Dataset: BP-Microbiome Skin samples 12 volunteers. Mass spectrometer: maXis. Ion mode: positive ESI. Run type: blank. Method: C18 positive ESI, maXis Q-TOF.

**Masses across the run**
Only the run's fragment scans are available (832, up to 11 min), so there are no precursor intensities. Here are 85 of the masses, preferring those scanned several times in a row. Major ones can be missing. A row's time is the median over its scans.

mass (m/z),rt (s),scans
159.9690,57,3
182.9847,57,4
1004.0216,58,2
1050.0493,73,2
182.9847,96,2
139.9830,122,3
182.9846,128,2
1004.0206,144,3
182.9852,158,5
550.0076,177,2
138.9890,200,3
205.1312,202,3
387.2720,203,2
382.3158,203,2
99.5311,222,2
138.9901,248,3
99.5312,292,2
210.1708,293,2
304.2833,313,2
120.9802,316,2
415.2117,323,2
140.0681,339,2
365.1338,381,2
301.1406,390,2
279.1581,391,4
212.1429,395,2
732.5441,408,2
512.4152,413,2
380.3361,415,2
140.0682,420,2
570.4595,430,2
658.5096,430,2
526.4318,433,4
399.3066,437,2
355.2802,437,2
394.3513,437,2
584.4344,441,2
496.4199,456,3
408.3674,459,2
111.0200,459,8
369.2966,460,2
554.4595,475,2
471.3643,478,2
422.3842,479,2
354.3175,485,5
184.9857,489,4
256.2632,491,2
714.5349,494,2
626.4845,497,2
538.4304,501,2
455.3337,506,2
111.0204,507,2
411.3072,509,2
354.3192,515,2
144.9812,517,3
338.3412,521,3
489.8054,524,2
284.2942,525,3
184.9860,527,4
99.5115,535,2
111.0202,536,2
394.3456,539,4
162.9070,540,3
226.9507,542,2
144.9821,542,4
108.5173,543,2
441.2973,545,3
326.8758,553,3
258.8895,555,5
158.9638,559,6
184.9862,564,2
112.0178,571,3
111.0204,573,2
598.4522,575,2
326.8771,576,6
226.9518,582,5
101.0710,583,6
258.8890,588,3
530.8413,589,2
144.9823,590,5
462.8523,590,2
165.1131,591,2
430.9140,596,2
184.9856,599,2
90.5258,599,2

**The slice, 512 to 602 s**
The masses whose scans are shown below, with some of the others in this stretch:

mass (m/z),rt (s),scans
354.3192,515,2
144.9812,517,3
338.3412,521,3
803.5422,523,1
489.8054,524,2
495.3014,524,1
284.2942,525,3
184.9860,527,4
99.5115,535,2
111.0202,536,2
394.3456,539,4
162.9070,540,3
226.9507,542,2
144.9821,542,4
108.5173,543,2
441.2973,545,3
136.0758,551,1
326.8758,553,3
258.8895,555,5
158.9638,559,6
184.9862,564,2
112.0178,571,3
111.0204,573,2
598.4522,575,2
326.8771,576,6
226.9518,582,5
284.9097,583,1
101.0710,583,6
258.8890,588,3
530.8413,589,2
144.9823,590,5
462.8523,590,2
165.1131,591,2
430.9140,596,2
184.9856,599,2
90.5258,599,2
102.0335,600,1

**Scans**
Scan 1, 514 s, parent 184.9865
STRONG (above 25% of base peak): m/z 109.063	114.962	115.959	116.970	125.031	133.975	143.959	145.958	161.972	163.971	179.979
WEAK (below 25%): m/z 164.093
Reads as inorganic or metal-containing ion. A better scan would help confirm this. Confidence 0.75.

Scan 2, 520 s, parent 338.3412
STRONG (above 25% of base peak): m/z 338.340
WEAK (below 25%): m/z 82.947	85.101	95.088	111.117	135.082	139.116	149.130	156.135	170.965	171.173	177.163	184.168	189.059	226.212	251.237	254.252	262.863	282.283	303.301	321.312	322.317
Ion formula probably C22H44NO+.

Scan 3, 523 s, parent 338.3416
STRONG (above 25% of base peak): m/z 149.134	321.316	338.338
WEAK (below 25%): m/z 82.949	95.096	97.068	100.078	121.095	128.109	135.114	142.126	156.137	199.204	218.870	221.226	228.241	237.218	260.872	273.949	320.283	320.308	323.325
Ion formula probably C22H44NO+.

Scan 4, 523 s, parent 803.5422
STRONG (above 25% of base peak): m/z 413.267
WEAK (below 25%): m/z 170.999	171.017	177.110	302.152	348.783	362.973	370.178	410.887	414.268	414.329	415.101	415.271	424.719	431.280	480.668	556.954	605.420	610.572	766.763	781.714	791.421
Composition C48H76NaO8+; not identified further. Confidence 0.96. Likely class: Steroids and steroid derivatives.
Peaks:
415.271 C22H39O7+

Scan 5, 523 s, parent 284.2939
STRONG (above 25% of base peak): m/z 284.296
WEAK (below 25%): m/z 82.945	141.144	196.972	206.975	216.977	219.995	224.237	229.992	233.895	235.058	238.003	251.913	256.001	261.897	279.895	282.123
Ion formula probably C18H38NO+. A better scan would help confirm this.

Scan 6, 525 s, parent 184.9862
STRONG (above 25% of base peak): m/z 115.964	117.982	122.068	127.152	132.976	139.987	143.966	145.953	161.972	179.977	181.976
Reads as inorganic or metal-containing ion. A better scan would help confirm this. Confidence 0.74.

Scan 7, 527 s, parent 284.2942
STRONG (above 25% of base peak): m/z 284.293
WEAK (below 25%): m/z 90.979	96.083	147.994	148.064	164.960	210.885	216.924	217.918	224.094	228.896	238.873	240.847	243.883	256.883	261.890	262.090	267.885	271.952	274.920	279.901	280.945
Composition C18H38NO+; not identified further. A better scan would help confirm this.

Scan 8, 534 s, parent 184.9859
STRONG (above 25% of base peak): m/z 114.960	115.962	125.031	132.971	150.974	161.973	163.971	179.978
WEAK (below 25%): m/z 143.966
Reads as inorganic or metal-containing ion. A better scan would help confirm this. Confidence 0.78.

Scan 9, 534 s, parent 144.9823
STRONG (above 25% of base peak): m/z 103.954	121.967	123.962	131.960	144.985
Reads as inorganic or metal-containing ion. Confidence 0.80.

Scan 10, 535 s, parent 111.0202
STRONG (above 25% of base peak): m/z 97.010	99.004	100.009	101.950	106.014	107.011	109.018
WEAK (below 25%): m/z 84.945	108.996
Ion formula probably C2H8O3P+. A better scan would help confirm this. Much of the strong signal is not assigned to this ion.

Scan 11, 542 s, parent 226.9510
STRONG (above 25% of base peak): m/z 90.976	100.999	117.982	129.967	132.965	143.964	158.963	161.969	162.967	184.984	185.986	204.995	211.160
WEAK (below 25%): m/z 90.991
Reads as salt cluster ion. A better scan would help confirm this. Confidence 0.78.

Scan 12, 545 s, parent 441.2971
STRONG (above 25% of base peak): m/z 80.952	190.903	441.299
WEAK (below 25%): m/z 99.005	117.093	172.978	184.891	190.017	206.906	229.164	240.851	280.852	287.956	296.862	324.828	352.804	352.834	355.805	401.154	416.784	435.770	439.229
Ion formula probably C26H42NaO4+. Another ion of the same compound would help confirm this. Much of the strong signal is not assigned to this ion.

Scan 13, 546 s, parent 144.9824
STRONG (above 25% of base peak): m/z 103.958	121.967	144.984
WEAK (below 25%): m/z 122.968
Ion formula probably C5H2N2NaS+. A better scan would help confirm this. Much of the strong signal is not assigned to this ion.

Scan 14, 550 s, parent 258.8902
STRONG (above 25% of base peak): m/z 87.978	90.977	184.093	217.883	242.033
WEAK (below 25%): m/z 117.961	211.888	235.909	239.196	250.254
Reads as inorganic or metal-containing ion. A better scan would help confirm this. Confidence 0.77.

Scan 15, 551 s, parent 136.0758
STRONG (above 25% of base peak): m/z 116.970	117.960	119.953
Ion formula probably C8H10NO+. Much of the strong signal is not assigned to this ion.

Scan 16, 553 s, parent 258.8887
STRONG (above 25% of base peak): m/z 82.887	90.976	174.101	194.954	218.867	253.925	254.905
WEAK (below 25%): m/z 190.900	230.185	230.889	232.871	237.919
Reads as inorganic or metal-containing ion. A better scan would help confirm this. Confidence 0.78.

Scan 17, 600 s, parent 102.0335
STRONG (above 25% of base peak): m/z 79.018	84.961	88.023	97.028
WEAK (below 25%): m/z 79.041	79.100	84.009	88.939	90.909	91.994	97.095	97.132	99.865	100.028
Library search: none. No confident formula.

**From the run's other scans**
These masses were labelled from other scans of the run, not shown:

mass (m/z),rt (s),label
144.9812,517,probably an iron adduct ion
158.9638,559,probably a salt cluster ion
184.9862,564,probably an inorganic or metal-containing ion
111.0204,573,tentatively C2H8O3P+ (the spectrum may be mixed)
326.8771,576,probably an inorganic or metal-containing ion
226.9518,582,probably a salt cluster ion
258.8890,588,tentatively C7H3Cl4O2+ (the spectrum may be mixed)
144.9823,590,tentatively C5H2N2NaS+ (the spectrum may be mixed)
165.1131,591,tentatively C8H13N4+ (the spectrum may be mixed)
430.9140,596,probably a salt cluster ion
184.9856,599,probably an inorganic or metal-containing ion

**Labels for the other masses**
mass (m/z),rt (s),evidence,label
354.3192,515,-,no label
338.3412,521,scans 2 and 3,tentatively C22H44NO+
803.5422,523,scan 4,C48H76NaO8+
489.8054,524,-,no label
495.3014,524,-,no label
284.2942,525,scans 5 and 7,tentatively C18H38NO+
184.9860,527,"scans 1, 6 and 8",probably an inorganic or metal-containing ion
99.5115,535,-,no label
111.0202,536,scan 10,tentatively C2H8O3P+ (the spectrum may be mixed)
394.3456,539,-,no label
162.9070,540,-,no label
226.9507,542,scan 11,probably a salt cluster ion
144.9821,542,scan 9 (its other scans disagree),probably an inorganic or metal-containing ion
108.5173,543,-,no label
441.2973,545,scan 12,tentatively C26H42NaO4+ (the spectrum may be mixed)
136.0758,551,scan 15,tentatively C8H10NO+ (the spectrum may be mixed)
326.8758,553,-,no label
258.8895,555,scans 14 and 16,probably an inorganic or metal-containing ion
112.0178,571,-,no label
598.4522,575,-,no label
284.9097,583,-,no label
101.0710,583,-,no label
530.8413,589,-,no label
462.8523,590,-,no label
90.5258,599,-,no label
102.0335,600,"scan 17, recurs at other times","no label (perhaps background, or a peak's tail)"